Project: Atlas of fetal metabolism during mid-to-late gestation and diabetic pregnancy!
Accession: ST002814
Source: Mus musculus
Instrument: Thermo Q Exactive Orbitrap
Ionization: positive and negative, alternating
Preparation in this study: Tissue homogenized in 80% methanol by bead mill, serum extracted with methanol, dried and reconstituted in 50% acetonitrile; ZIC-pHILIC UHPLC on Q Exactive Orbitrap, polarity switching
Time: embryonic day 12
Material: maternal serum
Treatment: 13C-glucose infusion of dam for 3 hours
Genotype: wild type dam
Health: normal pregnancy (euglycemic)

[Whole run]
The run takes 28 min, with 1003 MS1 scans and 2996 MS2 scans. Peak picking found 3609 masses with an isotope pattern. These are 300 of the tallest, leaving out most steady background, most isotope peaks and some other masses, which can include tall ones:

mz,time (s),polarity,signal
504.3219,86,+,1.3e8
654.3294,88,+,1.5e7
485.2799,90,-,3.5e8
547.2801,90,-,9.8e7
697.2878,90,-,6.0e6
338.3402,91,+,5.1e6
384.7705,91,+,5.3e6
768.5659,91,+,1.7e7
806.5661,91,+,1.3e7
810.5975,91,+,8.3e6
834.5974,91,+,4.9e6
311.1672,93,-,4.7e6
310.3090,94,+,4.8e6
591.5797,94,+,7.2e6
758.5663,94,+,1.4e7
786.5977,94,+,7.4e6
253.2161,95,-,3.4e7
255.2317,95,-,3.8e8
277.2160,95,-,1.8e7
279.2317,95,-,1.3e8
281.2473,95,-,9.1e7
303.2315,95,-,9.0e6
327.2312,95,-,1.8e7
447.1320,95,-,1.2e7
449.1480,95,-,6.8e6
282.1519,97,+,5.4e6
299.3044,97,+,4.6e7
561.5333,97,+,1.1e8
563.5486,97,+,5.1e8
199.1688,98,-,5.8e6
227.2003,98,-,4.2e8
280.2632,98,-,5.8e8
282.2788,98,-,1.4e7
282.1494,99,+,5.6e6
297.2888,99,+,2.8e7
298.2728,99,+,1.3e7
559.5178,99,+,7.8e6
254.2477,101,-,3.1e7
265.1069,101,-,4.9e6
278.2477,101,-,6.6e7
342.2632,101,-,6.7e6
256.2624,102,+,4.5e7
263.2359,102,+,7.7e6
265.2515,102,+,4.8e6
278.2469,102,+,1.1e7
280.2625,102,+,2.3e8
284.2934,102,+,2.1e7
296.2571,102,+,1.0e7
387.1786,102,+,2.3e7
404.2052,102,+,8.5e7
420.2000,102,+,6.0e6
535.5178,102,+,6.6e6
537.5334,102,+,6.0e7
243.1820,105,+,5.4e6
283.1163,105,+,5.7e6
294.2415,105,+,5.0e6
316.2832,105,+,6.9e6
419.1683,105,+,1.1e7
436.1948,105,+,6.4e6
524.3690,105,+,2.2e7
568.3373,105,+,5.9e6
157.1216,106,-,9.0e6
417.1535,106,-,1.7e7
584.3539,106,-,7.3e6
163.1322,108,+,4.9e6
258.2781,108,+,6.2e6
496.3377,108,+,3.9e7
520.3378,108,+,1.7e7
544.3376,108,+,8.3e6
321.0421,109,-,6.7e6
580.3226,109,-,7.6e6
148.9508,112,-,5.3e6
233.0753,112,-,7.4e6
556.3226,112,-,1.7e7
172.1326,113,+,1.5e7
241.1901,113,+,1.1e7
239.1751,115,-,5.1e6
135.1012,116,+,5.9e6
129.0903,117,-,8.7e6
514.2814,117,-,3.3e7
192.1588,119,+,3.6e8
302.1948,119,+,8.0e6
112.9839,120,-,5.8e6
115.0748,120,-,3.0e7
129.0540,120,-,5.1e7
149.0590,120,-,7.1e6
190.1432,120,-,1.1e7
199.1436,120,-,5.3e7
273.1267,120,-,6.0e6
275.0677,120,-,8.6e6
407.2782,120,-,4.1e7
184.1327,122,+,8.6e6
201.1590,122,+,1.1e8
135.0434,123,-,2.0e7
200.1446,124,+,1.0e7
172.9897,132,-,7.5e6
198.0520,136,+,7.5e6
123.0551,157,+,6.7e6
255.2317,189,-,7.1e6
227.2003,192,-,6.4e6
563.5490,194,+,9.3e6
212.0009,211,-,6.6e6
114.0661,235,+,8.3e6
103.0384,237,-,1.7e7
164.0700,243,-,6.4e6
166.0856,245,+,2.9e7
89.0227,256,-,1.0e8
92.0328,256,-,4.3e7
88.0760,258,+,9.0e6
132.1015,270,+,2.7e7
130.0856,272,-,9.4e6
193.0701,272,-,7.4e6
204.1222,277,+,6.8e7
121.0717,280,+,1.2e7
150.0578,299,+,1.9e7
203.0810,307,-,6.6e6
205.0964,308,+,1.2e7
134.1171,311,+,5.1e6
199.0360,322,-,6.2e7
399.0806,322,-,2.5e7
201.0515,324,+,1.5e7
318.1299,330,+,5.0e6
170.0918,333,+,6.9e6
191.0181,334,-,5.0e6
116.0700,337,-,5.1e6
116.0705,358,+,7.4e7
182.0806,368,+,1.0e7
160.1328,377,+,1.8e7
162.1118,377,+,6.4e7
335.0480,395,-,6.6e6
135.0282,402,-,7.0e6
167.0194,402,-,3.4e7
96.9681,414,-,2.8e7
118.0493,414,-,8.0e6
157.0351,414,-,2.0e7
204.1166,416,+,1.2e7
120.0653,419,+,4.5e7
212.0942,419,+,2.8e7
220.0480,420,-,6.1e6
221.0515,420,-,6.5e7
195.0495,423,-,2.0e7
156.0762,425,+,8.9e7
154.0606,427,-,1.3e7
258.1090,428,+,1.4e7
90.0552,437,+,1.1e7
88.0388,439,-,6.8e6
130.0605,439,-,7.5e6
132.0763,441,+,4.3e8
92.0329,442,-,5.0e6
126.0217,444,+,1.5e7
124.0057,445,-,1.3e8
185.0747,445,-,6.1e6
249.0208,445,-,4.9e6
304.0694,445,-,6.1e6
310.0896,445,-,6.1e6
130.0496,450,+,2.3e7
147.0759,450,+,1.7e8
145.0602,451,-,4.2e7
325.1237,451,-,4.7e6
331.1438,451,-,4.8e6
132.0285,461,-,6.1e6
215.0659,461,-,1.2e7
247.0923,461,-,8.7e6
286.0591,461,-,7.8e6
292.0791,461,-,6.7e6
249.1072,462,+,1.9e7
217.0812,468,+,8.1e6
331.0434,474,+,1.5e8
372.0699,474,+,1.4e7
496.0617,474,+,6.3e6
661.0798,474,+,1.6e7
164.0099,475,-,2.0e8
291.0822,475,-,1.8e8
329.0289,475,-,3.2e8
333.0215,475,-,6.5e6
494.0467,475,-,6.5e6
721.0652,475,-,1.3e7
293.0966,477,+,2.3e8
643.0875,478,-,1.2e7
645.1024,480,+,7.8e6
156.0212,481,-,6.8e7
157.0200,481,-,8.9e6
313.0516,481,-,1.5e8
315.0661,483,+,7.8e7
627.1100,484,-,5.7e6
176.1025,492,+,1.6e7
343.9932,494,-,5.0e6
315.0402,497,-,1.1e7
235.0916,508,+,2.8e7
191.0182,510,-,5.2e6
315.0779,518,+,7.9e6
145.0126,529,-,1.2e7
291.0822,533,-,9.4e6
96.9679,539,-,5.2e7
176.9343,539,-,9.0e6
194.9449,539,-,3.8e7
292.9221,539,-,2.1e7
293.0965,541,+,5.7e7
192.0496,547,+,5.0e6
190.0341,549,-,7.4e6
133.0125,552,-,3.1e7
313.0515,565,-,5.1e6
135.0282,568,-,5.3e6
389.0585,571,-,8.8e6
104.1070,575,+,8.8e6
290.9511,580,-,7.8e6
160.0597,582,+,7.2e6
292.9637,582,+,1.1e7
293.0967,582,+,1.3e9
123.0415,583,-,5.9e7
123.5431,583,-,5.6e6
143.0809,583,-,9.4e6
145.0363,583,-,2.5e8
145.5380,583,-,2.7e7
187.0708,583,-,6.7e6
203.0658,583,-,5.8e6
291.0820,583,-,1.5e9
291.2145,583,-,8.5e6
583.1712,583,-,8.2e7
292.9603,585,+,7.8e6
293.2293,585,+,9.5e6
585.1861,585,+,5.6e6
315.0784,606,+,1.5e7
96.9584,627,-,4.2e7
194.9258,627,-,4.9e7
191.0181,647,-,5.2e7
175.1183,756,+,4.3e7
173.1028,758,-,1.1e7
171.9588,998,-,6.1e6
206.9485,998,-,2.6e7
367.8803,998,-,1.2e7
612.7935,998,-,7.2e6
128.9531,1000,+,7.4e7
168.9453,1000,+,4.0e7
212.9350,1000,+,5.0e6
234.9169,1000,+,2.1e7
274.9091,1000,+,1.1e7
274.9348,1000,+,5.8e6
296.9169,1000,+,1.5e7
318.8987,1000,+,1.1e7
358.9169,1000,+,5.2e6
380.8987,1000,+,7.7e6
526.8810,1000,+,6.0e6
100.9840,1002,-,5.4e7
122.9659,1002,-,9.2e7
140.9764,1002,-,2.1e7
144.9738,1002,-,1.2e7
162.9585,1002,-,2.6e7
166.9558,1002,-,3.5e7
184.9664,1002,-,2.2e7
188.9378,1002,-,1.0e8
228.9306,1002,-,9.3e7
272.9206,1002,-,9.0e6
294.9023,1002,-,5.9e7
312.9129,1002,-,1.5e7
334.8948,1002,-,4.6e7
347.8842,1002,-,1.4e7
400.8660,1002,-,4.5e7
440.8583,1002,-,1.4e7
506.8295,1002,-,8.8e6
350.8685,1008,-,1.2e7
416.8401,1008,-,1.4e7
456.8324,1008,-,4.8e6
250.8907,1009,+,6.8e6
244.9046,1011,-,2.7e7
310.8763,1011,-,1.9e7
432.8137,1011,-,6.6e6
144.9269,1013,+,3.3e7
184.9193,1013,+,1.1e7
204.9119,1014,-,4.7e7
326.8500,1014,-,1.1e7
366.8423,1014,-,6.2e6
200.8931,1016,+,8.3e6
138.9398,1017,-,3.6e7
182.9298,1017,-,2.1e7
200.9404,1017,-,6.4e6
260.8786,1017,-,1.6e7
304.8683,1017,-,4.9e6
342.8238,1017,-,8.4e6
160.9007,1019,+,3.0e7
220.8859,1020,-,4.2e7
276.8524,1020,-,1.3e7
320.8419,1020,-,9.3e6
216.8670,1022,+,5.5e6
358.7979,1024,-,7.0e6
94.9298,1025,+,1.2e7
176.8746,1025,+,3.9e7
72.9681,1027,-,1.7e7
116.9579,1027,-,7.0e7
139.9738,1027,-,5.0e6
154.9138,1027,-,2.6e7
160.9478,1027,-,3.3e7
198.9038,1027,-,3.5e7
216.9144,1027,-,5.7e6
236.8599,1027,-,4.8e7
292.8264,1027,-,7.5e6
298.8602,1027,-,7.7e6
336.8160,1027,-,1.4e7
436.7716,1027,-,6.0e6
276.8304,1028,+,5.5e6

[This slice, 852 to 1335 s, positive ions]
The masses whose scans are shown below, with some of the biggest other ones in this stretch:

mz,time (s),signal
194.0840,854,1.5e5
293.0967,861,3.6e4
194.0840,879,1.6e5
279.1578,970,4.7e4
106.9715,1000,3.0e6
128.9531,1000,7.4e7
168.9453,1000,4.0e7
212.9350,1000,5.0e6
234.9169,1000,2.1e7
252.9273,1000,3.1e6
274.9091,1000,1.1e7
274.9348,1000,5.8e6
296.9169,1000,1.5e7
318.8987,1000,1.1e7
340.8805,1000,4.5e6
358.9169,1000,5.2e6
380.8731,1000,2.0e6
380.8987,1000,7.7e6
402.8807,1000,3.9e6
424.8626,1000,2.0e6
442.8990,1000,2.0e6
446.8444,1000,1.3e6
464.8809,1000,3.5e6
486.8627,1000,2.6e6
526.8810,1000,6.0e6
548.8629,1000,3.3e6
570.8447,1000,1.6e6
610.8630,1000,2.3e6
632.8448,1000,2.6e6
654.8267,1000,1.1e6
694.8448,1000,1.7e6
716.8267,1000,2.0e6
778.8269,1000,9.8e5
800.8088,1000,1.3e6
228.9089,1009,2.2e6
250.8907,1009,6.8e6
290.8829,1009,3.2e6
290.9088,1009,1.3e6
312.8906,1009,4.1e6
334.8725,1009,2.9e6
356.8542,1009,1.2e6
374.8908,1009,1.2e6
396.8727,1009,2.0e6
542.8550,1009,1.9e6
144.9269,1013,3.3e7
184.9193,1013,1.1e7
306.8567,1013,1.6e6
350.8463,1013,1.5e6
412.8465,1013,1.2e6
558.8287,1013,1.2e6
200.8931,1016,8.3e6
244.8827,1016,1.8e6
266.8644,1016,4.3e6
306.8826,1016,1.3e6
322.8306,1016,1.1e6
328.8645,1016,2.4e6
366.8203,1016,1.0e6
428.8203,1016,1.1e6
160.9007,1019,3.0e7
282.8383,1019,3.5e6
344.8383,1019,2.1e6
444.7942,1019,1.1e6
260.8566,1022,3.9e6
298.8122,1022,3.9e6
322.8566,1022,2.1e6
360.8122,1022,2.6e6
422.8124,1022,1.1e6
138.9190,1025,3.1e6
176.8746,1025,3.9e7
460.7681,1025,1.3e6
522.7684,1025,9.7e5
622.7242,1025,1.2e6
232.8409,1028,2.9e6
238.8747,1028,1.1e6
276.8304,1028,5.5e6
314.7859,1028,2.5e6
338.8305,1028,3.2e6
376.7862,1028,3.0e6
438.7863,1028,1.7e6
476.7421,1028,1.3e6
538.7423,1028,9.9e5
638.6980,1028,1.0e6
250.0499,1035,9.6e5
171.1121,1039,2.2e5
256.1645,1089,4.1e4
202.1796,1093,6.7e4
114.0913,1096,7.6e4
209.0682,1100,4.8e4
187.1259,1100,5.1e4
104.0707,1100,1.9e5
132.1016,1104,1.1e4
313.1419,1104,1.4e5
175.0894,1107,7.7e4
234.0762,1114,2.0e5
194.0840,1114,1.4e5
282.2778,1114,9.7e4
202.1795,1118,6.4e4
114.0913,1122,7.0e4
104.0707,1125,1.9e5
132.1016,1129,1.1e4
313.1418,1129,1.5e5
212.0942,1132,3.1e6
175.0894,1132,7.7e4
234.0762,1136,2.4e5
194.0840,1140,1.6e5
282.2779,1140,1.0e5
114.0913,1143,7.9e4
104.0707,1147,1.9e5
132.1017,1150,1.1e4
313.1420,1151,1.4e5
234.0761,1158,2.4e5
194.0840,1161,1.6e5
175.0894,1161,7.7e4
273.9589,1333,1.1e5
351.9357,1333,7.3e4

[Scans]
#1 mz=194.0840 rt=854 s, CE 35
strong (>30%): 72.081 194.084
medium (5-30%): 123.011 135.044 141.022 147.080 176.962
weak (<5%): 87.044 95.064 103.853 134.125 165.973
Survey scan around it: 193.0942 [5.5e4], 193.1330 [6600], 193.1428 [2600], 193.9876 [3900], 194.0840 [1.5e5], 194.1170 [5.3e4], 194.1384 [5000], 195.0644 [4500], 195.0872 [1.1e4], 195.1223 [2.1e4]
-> Ion formula C7H16NO3S+; adduct and structure open. Another ion of the same compound would help confirm this.
Annotated peaks: 194.084 C7H16NO3S+ (precursor) | 123.011 C3H7O3S+ loss of C4H9N | 87.044 C4H7O2+ | 72.081 C4H10N+

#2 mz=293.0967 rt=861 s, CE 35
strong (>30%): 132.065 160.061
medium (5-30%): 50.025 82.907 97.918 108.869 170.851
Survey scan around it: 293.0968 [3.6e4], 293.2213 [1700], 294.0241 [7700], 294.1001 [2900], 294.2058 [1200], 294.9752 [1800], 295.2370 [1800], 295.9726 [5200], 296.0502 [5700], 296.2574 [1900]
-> [M+H]+ of C10H16N2O8; best candidate, uncertain: EDTA, O=C(O)CN(CCN(CC(=O)O)CC(=O)O)CC(=O)O. Likely class: Carboxylic acids and derivatives.
Annotated peaks: 160.061 C6H10NO4+ | 132.065 C5H10NO3+
Structure candidates for C10H16N2O8 [M+H]+, most likely first: EDTA, O=C(O)CN(CCN(CC(=O)O)CC(=O)O)CC(=O)O: 62% | other: 38%

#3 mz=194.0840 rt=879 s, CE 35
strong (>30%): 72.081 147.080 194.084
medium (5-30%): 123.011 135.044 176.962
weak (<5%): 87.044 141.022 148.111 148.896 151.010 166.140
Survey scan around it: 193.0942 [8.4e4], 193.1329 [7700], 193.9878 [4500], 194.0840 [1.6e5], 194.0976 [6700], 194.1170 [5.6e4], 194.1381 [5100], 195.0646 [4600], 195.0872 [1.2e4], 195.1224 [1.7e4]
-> Ion formula C7H16NO3S+; adduct and structure open. Another ion of the same compound would help confirm this.
Annotated peaks: 194.084 C7H16NO3S+ (precursor) | 123.011 C3H7O3S+ loss of C4H9N | 87.044 C4H7O2+ | 72.081 C4H10N+

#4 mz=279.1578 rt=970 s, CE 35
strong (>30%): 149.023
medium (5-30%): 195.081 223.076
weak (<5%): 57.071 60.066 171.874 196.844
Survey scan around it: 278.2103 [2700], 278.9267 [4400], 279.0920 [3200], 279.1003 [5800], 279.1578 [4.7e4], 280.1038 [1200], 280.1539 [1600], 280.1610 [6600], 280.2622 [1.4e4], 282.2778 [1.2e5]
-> Likely formula C16H22O4 ([M+H]+, ion C16H23O4+). Likely class: Benzene and substituted derivatives.
Annotated peaks: 195.081 C14H11O+ | 149.023 C8H5O3+ | 57.071 C4H9+

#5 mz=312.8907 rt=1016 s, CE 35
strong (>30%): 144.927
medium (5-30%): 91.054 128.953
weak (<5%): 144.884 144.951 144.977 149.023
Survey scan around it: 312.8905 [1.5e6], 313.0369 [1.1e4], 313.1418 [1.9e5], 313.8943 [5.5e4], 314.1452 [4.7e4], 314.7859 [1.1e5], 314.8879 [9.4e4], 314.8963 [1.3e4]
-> Likely inorganic or metal-containing ion.

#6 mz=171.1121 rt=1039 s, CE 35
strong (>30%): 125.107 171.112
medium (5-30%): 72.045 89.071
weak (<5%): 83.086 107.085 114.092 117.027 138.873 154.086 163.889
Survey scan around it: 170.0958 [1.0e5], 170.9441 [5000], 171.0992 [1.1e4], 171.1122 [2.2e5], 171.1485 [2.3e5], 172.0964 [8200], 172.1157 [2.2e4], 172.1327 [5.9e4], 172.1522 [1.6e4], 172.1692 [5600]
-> Likely formula C8H14N2O2 ([M+H]+, ion C8H15N2O2+). Likely class: Carboxylic acids and derivatives. The spectrum may be mixed.
Annotated peaks: 171.112 C8H15N2O2+ (precursor) | 154.086 C8H12NO2+ loss of NH3 | 125.107 C7H13N2+ loss of CH2O2 | 114.092 C6H12NO+ loss of C2H3NO | 89.071 C3H9N2O+ loss of C5H6O | 83.086 C6H11+ loss of C2H4N2O2 | 72.045 C3H6NO+ loss of C5H9NO

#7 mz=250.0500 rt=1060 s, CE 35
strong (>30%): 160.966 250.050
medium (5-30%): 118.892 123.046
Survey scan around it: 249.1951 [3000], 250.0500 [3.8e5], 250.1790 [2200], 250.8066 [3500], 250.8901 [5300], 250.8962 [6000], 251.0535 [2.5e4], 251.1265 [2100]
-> Ion formula C7H17KNO4S+; adduct and structure open. Another ion of the same compound would help confirm this.
Annotated peaks: 250.050 C7H17KNO4S+ (precursor) | 160.966 C3H6KO3S+ loss of C4H11NO

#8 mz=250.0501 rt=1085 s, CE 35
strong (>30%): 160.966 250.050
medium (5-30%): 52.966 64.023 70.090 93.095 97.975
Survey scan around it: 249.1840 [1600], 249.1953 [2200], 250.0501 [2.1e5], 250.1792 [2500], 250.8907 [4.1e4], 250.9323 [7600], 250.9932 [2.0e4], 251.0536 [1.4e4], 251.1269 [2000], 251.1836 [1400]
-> Ion formula C7H17KNO4S+; adduct and structure open. Another ion of the same compound would help confirm this.
Annotated peaks: 250.050 C7H17KNO4S+ (precursor) | 160.966 C3H6KO3S+ loss of C4H11NO

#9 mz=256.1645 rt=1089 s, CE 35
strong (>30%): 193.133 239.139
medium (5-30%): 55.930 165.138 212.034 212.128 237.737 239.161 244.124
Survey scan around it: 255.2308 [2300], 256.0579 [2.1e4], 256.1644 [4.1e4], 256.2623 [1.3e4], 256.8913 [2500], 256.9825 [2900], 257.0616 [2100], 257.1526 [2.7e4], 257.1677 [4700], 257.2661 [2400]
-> Likely formula C12H18N2O3 ([M+NH4]+, ion C12H22N3O3+).
Annotated peaks: 239.139 C12H19N2O3+ loss of NH3 | 212.128 C11H18NO3+ loss of CH4N2 | 193.133 C11H17N2O+ loss of CH5NO2 | 165.138 C10H17N2+ loss of C2H5NO3

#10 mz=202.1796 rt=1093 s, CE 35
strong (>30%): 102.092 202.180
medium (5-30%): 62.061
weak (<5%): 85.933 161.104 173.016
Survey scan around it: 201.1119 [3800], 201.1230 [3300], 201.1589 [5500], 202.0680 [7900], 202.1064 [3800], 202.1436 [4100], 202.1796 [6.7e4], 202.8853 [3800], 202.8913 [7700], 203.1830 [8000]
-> [M+H]+ of C11H23NO2, probably 4-Hydroxy-1-(2-hydroxyethyl)-2,2,6,6-tetramethylpiperidine, CC1(C)CC(O)CC(C)(C)N1CCO.
Annotated peaks: 202.180 C11H24NO2+ (precursor) | 102.092 C5H12NO+ | 62.061 C2H8NO+
Structure candidates for C11H23NO2 [M+H]+, most likely first: 4-Hydroxy-1-(2-hydroxyethyl)-2,2,6,6-tetramethylpiperidine, CC1(C)CC(O)CC(C)(C)N1CCO: 77% | other: 23%

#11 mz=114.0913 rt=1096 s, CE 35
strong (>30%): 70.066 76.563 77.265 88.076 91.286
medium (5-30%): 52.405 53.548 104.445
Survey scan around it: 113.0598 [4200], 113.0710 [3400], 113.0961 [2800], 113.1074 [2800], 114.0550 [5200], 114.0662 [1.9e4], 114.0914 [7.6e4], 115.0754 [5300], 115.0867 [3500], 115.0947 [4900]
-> Likely formula C6H11NO ([M+H]+, ion C6H12NO+). Some main peaks are unassigned, so the spectrum may be mixed.

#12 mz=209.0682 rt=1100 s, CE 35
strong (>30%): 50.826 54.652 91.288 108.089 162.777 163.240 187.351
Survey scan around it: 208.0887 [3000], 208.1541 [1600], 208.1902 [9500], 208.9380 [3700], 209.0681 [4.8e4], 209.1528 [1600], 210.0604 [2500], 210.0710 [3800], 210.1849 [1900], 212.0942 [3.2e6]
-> Tentative composition C8H14KN2O2+. Another ion of the same compound would help confirm this. Some main peaks are unassigned, so the spectrum may be mixed.

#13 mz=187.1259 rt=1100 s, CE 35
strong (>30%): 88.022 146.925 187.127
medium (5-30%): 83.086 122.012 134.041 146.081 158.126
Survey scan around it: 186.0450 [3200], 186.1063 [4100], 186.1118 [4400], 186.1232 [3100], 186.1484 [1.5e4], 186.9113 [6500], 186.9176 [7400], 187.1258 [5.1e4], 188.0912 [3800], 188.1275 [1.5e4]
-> Low-mass fragments fit 83.086 C6H11+. No formula scored well. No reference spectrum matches.

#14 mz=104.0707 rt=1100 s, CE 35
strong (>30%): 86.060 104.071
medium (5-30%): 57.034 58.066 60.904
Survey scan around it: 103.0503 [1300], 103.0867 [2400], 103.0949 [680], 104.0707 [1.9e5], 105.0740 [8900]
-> [M+H]+ of C4H9NO2; best candidate, uncertain: 3-aminoisobutanoic acid, CC(CN)C(=O)O.
Annotated peaks: 104.071 C4H10NO2+ (precursor) | 86.060 C4H8NO+ loss of H2O | 58.066 C3H8N+ loss of CH2O2 | 57.034 C3H5O+ loss of CH5NO
Structure candidates for C4H9NO2 [M+H]+, most likely first: 3-aminoisobutanoic acid, CC(CN)C(=O)O: 62% | other: 38%

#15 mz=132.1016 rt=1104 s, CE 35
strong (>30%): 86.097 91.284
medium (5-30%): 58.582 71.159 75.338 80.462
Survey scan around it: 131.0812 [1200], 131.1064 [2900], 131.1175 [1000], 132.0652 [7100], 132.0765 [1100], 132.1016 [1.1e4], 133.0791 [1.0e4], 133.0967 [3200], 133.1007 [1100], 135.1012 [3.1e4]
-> Ion formula C6H14NO2+; adduct and structure open. A better scan would help confirm this. Some main peaks are unassigned, so the spectrum may be mixed.

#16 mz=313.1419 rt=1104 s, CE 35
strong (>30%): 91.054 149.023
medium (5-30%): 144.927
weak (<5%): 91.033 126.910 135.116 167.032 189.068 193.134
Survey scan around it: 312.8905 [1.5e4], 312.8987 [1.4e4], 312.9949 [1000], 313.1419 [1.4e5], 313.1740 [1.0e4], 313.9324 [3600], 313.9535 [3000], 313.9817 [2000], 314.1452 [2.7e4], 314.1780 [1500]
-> [M+H]+ of C19H20O4; probably Benzyl butyl phthalate, CCCCOC(=O)c1ccccc1C(=O)OCc1ccccc1 or a near isomer. Likely class: Benzene and substituted derivatives.
Annotated peaks: 149.023 C8H5O3+ | 91.054 C7H7+

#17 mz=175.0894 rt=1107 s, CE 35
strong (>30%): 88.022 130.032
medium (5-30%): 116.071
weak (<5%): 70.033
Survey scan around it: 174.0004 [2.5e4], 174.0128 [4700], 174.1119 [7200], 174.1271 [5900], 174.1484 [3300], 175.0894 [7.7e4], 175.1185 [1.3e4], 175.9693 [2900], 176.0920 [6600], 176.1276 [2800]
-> [M+H]+ of C7H14N2OS; best candidate, uncertain: N,N-dimethylmorpholine-4-carbothioamide, CN(C)C(=S)N1CCOCC1.
Annotated peaks: 130.032 C5H8NOS+ loss of C2H7N | 88.022 C3H6NS+ loss of C4H9NO
Structure candidates for C7H14N2OS [M+H]+, most likely first: N,N-dimethylmorpholine-4-carbothioamide, CN(C)C(=S)N1CCOCC1: 59% | other: 41%

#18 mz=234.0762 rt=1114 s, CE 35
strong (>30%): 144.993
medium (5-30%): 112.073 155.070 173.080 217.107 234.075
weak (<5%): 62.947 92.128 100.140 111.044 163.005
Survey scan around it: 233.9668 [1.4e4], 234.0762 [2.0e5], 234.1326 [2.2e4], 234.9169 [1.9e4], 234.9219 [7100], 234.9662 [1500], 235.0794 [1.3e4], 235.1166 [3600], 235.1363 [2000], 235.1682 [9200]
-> [M+Na]+ of C7H17NO4S; best candidate, uncertain: C[N+](C)(CCO)CCCS(=O)(=O)[O-]. Likely class: Organic sulfonic acids and derivatives.
Annotated peaks: 234.075 C7H17NNaO4S+ (precursor) | 144.993 C3H6NaO3S+ loss of C4H11NO | 112.073 C4H11NNaO+ | 111.044 C6H7O2+
Structure candidates for C7H17NO4S [M+Na]+, most likely first: C[N+](C)(CCO)CCCS(=O)(=O)[O-]: 59% | other: 41%

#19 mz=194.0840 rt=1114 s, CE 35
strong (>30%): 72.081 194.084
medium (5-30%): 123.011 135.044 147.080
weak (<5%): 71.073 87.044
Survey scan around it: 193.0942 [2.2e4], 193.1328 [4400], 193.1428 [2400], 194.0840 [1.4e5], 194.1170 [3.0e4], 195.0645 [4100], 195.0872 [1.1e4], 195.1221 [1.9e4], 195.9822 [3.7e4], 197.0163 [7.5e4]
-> Tentative composition C7H16NO3S+.
Annotated peaks: 194.084 C7H16NO3S+ (precursor) | 123.011 C3H7O3S+ loss of C4H9N | 87.044 C4H7O2+ | 72.081 C4H10N+

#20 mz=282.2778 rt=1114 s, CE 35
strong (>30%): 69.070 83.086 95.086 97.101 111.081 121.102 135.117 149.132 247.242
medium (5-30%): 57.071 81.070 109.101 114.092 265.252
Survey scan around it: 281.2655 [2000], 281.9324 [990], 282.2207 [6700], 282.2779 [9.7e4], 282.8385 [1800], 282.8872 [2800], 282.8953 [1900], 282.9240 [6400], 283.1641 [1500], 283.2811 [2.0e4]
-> Likely formula C18H35NO ([M+H]+, ion C18H36NO+).
Annotated peaks: 265.252 C18H33O+ loss of NH3 | 247.242 C18H31+ loss of H2O + NH3 | 149.132 C11H17+ | 135.117 C10H15+ | 121.102 C9H13+ | 114.092 C6H12NO+ | 111.081 C7H11O+ | 109.101 C8H13+ | 97.101 C7H13+ | 95.086 C7H11+ | 83.086 C6H11+ | 81.070 C6H9+ | 69.070 C5H9+ | 57.071 C4H9+

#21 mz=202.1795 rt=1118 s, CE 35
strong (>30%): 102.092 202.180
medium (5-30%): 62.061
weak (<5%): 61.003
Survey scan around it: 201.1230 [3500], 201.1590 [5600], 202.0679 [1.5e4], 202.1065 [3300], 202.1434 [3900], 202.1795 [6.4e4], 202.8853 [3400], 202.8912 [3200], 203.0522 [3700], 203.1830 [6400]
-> Ion formula C11H24NO2+; adduct and structure open.
Annotated peaks: 202.180 C11H24NO2+ (precursor) | 102.092 C5H12NO+ | 62.061 C2H8NO+
Structure candidates for C11H23NO2 [M+H]+, most likely first: 4-Hydroxy-1-(2-hydroxyethyl)-2,2,6,6-tetramethylpiperidine, CC1(C)CC(O)CC(C)(C)N1CCO: 35% | other: 65%

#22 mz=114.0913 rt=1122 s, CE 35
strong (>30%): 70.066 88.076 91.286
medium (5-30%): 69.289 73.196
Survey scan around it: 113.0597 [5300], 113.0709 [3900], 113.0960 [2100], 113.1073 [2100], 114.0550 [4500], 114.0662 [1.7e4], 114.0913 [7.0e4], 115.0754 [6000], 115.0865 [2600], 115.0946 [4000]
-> Likely formula C6H11NO ([M+H]+, ion C6H12NO+).
Annotated peaks: 88.076 C4H10NO+ loss of C2H2 | 70.066 C4H8N+ loss of C2H4O
Structure candidates for C6H13NO2 [M+H-H2O]+, most likely first: 4-(2-Hydroxyethyl)morpholine, OCCN1CCOCC1: 16% | other: 84%

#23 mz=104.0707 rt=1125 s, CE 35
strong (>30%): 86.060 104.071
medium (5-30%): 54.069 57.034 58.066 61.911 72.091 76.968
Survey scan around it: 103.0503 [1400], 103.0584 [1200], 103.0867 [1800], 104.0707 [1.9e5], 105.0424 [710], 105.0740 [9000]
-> [M+H]+ of C4H9NO2; best candidate, uncertain: 3-aminoisobutanoic acid, CC(CN)C(=O)O.
Annotated peaks: 104.071 C4H10NO2+ (precursor) | 86.060 C4H8NO+ loss of H2O | 58.066 C3H8N+ loss of CH2O2 | 57.034 C3H5O+ loss of CH5NO
Structure candidates for C4H9NO2 [M+H]+, most likely first: 3-aminoisobutanoic acid, CC(CN)C(=O)O: 61% | other: 39%

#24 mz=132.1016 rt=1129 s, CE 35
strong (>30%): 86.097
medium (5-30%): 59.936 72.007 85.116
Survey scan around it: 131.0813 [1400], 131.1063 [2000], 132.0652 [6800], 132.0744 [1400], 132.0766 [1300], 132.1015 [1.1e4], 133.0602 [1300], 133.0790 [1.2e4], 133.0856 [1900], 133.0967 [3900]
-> Likely formula C6H13NO2 ([M+H]+, ion C6H14NO2+). Likely class: Carboxylic acids and derivatives.
Annotated peaks: 86.097 C5H12N+ loss of CH2O2
Structure candidates for C6H13NO2 [M+H]+, most likely first: Isoleucine, CCC(C)C(N)C(=O)O: 27% | Leucine, CC(C)CC(N)C(=O)O: 6% | other: 67%

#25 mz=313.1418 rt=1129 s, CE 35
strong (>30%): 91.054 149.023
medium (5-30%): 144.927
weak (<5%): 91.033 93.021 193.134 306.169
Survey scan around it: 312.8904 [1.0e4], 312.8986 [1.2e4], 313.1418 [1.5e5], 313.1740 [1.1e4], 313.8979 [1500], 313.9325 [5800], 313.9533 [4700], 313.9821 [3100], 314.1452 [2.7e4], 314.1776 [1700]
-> [M+H]+ of C19H20O4; probably Benzyl butyl phthalate, CCCCOC(=O)c1ccccc1C(=O)OCc1ccccc1 or a near isomer. Likely class: Benzene and substituted derivatives.
Annotated peaks: 149.023 C8H5O3+ | 91.054 C7H7+

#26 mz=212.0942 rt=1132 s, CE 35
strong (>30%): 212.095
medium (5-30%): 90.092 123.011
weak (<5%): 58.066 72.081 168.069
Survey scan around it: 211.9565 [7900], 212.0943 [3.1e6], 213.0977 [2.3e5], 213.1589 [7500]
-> Ion formula C7H18NO4S+; adduct and structure open. Likely class: Organic sulfonic acids and derivatives.
Annotated peaks: 212.095 C7H18NO4S+ (precursor) | 168.069 C5H14NO3S+ loss of C2H4O | 123.011 C3H7O3S+ loss of C4H11NO | 90.092 C4H12NO+ | 72.081 C4H10N+ | 58.066 C3H8N+

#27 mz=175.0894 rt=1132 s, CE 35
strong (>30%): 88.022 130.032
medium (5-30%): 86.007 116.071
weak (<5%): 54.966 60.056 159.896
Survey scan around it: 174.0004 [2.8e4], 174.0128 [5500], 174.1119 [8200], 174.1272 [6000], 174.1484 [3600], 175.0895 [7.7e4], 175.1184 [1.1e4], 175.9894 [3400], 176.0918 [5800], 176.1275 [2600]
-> Tentative composition C7H15N2OS+.
Annotated peaks: 130.032 C5H8NOS+ loss of C2H7N | 88.022 C3H6NS+ loss of C4H9NO | 86.007 C3H4NS+ loss of C4H11NO

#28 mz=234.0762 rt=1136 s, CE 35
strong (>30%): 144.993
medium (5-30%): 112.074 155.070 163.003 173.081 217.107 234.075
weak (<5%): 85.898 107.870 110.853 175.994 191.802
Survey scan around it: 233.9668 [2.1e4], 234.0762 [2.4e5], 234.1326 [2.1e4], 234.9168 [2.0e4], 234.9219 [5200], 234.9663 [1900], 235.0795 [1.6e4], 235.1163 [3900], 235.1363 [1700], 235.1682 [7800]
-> [M+Na]+ of C7H17NO4S; best candidate, uncertain: C[N+](C)(CCO)CCCS(=O)(=O)[O-]. Likely class: Organic sulfonic acids and derivatives.
Annotated peaks: 234.075 C7H17NNaO4S+ (precursor) | 163.003 C3H8NaO4S+ loss of C4H9N | 144.993 C3H6NaO3S+ loss of C4H11NO | 112.074 C4H11NNaO+
Structure candidates for C7H17NO4S [M+Na]+, most likely first: C[N+](C)(CCO)CCCS(=O)(=O)[O-]: 58% | other: 42%

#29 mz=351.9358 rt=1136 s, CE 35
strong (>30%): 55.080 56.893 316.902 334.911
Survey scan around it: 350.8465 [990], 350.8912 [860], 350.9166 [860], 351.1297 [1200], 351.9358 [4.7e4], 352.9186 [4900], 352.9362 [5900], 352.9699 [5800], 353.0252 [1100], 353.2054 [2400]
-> Likely inorganic or metal-containing ion.

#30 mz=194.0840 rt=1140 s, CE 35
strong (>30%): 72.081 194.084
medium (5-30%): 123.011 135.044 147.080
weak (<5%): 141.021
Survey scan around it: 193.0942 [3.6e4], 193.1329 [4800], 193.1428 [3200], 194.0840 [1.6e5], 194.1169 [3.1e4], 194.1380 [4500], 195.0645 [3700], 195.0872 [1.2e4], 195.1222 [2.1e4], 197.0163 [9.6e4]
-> Tentative composition C7H16NO3S+.
Annotated peaks: 194.084 C7H16NO3S+ (precursor) | 123.011 C3H7O3S+ loss of C4H9N | 72.081 C4H10N+

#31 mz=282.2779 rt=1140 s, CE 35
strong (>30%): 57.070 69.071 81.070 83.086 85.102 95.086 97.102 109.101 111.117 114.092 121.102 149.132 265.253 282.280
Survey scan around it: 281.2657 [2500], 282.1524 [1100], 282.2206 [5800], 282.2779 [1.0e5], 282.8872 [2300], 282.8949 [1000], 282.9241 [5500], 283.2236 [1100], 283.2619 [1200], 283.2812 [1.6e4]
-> Likely formula C18H35NO ([M+H]+, ion C18H36NO+). Likely class: Fatty Acyls.
Annotated peaks: 282.280 C18H36NO+ (precursor) | 265.253 C18H33O+ loss of NH3 | 149.132 C11H17+ | 121.102 C9H13+ | 114.092 C6H12NO+ | 111.117 C8H15+ | 109.101 C8H13+ | 97.102 C7H13+ | 95.086 C7H11+ | 85.102 C6H13+ | 83.086 C6H11+ | 81.070 C6H9+ | 69.071 C5H9+ | 57.070 C4H9+

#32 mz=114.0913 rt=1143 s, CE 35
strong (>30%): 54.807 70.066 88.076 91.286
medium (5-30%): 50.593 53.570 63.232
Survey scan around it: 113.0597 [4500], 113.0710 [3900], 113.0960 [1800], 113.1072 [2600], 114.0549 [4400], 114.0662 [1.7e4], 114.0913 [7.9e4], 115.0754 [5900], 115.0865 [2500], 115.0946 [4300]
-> Likely formula C6H11NO ([M+H]+, ion C6H12NO+).
Annotated peaks: 88.076 C4H10NO+ loss of C2H2 | 70.066 C4H8N+ loss of C2H4O
Structure candidates for C6H13NO2 [M+H-H2O]+, most likely first: 4-(2-Hydroxyethyl)morpholine, OCCN1CCOCC1: 16% | other: 84%

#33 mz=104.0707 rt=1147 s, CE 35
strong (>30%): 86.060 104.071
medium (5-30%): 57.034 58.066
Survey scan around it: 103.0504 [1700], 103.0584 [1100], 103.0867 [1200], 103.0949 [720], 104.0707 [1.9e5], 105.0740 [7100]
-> [M+H]+ of C4H9NO2; best candidate, uncertain: 3-aminoisobutanoic acid, CC(CN)C(=O)O.
Annotated peaks: 104.071 C4H10NO2+ (precursor) | 86.060 C4H8NO+ loss of H2O | 58.066 C3H8N+ loss of CH2O2 | 57.034 C3H5O+ loss of CH5NO
Structure candidates for C4H9NO2 [M+H]+, most likely first: 3-aminoisobutanoic acid, CC(CN)C(=O)O: 62% | other: 38%

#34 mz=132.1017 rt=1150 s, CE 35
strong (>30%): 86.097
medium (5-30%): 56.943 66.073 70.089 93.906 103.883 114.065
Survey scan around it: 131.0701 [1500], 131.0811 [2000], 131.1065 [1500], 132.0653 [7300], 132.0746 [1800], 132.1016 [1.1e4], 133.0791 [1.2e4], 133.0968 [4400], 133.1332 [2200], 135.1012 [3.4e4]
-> Likely formula C6H13NO2 ([M+H]+, ion C6H14NO2+). Some main peaks are unassigned, so the spectrum may be mixed. The spectrum may be mixed.

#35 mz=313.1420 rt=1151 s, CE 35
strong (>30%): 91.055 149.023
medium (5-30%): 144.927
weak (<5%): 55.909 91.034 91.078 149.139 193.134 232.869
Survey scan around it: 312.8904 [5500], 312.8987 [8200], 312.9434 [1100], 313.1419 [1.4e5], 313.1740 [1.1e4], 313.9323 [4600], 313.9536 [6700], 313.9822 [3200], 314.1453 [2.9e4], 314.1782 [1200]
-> [M+H]+ of C19H20O4; probably Benzyl butyl phthalate, CCCCOC(=O)c1ccccc1C(=O)OCc1ccccc1 or a near isomer. Likely class: Benzene and substituted derivatives.
Annotated peaks: 149.023 C8H5O3+ | 91.055 C7H7+

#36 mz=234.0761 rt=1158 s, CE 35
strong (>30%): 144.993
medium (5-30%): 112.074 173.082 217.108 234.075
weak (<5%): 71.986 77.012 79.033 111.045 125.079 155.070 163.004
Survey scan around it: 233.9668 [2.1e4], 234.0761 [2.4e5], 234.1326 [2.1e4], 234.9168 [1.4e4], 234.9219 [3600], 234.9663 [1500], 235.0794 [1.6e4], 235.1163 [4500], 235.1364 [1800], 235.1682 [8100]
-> [M+Na]+ of C7H17NO4S; best candidate, uncertain: C[N+](C)(CCO)CCCS(=O)(=O)[O-].
Annotated peaks: 234.075 C7H17NNaO4S+ (precursor) | 144.993 C3H6NaO3S+ loss of C4H11NO | 112.074 C4H11NNaO+
Structure candidates for C7H17NO4S [M+Na]+, most likely first: C[N+](C)(CCO)CCCS(=O)(=O)[O-]: 59% | other: 41%

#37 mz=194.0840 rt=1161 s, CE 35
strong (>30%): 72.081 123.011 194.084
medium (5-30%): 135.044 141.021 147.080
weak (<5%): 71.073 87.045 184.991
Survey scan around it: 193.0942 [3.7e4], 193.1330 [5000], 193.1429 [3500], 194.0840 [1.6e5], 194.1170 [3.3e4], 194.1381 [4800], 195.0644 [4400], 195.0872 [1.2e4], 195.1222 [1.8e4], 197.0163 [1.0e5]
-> Tentative composition C7H16NO3S+.
Annotated peaks: 194.084 C7H16NO3S+ (precursor) | 123.011 C3H7O3S+ loss of C4H9N | 87.045 C4H7O2+ | 72.081 C4H10N+

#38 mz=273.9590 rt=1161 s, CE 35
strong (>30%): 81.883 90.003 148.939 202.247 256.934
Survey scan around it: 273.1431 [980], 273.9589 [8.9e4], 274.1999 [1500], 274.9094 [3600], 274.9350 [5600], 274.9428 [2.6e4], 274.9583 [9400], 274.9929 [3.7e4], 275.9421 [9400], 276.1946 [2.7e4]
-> Tentative composition C6H5KNO9+. A better scan would help confirm this. Some main peaks are unassigned, so the spectrum may be mixed.

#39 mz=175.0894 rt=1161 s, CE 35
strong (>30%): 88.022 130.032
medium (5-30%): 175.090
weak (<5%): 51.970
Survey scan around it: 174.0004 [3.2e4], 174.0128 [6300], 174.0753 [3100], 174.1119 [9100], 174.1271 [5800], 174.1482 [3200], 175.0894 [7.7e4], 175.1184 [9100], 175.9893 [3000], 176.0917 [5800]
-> Tentative composition C7H15N2OS+.
Annotated peaks: 175.090 C7H15N2OS+ (precursor) | 130.032 C5H8NOS+ loss of C2H7N | 88.022 C3H6NS+ loss of C4H9NO
Structure candidates for C7H14N2OS [M+H]+, most likely first: N,N-dimethylmorpholine-4-carbothioamide, CN(C)C(=S)N1CCOCC1: 33% | other: 67%

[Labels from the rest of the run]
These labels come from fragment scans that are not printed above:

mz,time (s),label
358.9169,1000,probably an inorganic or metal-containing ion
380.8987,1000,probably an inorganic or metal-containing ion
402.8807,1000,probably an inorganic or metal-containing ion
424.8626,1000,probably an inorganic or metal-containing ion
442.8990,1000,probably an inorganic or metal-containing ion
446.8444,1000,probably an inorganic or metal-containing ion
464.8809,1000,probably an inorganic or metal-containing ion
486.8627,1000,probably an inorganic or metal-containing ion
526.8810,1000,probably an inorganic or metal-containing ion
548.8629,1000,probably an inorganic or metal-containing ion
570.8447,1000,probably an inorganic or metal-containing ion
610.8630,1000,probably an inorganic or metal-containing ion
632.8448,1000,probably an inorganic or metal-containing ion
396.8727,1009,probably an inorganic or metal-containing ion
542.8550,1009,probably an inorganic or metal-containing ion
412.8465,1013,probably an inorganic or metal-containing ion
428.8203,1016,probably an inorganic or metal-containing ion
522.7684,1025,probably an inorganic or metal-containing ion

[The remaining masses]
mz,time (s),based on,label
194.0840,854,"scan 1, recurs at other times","probably C7H16NO3S+ (perhaps background, or a peak's tail)"
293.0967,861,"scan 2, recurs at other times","tentatively EDTA, C10H16N2O8 [M+H]+, usually a lab contaminant (perhaps background, or a peak's tail)"
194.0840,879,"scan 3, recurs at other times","probably C7H16NO3S+ (perhaps background, or a peak's tail)"
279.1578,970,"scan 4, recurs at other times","probably C16H22O4 [M+H]+ (perhaps background, or a peak's tail)"
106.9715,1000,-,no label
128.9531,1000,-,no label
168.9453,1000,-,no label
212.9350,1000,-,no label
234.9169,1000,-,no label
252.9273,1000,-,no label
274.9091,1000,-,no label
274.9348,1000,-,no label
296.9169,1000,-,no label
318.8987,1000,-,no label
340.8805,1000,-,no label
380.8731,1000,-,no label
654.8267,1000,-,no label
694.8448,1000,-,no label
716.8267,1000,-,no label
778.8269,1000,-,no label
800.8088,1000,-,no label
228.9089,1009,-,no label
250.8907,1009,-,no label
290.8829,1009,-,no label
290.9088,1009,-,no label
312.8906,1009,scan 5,probably an inorganic or metal-containing ion
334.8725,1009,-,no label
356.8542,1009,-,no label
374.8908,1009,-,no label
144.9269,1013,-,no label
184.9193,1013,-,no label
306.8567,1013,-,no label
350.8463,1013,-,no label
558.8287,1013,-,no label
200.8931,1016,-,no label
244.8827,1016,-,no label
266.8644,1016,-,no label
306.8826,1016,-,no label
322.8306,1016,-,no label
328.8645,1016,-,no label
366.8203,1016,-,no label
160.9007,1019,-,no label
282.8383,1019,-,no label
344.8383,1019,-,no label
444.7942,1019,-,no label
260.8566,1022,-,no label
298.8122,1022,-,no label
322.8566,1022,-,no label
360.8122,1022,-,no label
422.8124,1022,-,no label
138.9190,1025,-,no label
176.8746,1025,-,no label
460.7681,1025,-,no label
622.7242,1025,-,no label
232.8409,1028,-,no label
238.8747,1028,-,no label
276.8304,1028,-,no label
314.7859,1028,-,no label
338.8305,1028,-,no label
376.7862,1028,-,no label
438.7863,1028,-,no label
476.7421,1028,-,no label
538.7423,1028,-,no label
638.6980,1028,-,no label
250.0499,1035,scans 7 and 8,probably C7H17KNO4S+
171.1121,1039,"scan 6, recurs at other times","probably C8H14N2O2 [M+H]+ (the spectrum may be mixed) (perhaps background, or a peak's tail)"
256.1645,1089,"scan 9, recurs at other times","probably C12H18N2O3 [M+NH4]+ (perhaps background, or a peak's tail)"
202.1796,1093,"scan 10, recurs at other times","likely 4-Hydroxy-1-(2-hydroxyethyl)-2,2,6,6-tetramethylpiperidine, C11H23NO2 [M+H]+, usually a lab contaminant (perhaps background, or a peak's tail)"
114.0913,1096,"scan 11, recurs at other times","probably C6H11NO [M+H]+ (the spectrum may be mixed) (perhaps background, or a peak's tail)"
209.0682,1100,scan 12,tentatively C8H14KN2O2+ (the spectrum may be mixed)
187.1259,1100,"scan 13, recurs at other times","no label (perhaps background, or a peak's tail)"
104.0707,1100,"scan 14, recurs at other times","tentatively 3-aminoisobutanoic acid, C4H9NO2 [M+H]+ (perhaps background, or a peak's tail)"
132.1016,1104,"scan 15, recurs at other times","probably C6H14NO2+ (the spectrum may be mixed) (perhaps background, or a peak's tail)"
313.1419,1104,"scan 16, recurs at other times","likely Benzyl butyl phthalate or an isomer, C19H20O4 [M+H]+, usually a lab contaminant (perhaps background, or a peak's tail)"
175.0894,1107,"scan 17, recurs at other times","tentatively N,N-dimethylmorpholine-4-carbothioamide, C7H14N2OS [M+H]+ (perhaps background, or a peak's tail)"
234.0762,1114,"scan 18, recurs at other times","tentatively C[N+](C)(CCO)CCCS(=O)(=O)[O-], C7H17NO4S [M+Na]+, usually a lab contaminant (perhaps background, or a peak's tail)"
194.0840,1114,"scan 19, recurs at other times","tentatively C7H16NO3S+ (perhaps background, or a peak's tail)"
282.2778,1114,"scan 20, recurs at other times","probably C18H35NO [M+H]+ (perhaps background, or a peak's tail)"
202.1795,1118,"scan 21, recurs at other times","C11H24NO2+ (perhaps background, or a peak's tail)"
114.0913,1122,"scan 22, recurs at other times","probably C6H11NO [M+H]+ (perhaps background, or a peak's tail)"
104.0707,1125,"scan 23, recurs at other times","tentatively 3-aminoisobutanoic acid, C4H9NO2 [M+H]+ (perhaps background, or a peak's tail)"
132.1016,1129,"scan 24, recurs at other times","probably C6H13NO2 [M+H]+ (perhaps background, or a peak's tail)"
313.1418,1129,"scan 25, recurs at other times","likely Benzyl butyl phthalate or an isomer, C19H20O4 [M+H]+, usually a lab contaminant (perhaps background, or a peak's tail)"
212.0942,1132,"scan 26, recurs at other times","C7H18NO4S+ (perhaps background, or a peak's tail)"
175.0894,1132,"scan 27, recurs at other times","tentatively C7H15N2OS+ (perhaps background, or a peak's tail)"
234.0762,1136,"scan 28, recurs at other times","tentatively C[N+](C)(CCO)CCCS(=O)(=O)[O-], C7H17NO4S [M+Na]+, usually a lab contaminant (perhaps background, or a peak's tail)"
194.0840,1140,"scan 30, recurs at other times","tentatively C7H16NO3S+ (perhaps background, or a peak's tail)"
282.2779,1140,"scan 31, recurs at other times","probably C18H35NO [M+H]+ (perhaps background, or a peak's tail)"
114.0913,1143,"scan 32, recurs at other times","probably C6H11NO [M+H]+ (perhaps background, or a peak's tail)"
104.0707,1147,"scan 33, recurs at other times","tentatively 3-aminoisobutanoic acid, C4H9NO2 [M+H]+ (perhaps background, or a peak's tail)"
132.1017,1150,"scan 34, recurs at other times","probably C6H13NO2 [M+H]+ (the spectrum may be mixed) (perhaps background, or a peak's tail)"
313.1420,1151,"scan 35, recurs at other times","likely Benzyl butyl phthalate or an isomer, C19H20O4 [M+H]+, usually a lab contaminant (perhaps background, or a peak's tail)"
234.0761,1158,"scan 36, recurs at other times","tentatively C[N+](C)(CCO)CCCS(=O)(=O)[O-], C7H17NO4S [M+Na]+, usually a lab contaminant (perhaps background, or a peak's tail)"
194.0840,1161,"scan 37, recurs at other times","tentatively C7H16NO3S+ (perhaps background, or a peak's tail)"
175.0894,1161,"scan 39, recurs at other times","tentatively C7H15N2OS+ (perhaps background, or a peak's tail)"
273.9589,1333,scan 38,tentatively C6H5KNO9+ (the spectrum may be mixed)
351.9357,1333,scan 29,probably an inorganic or metal-containing ion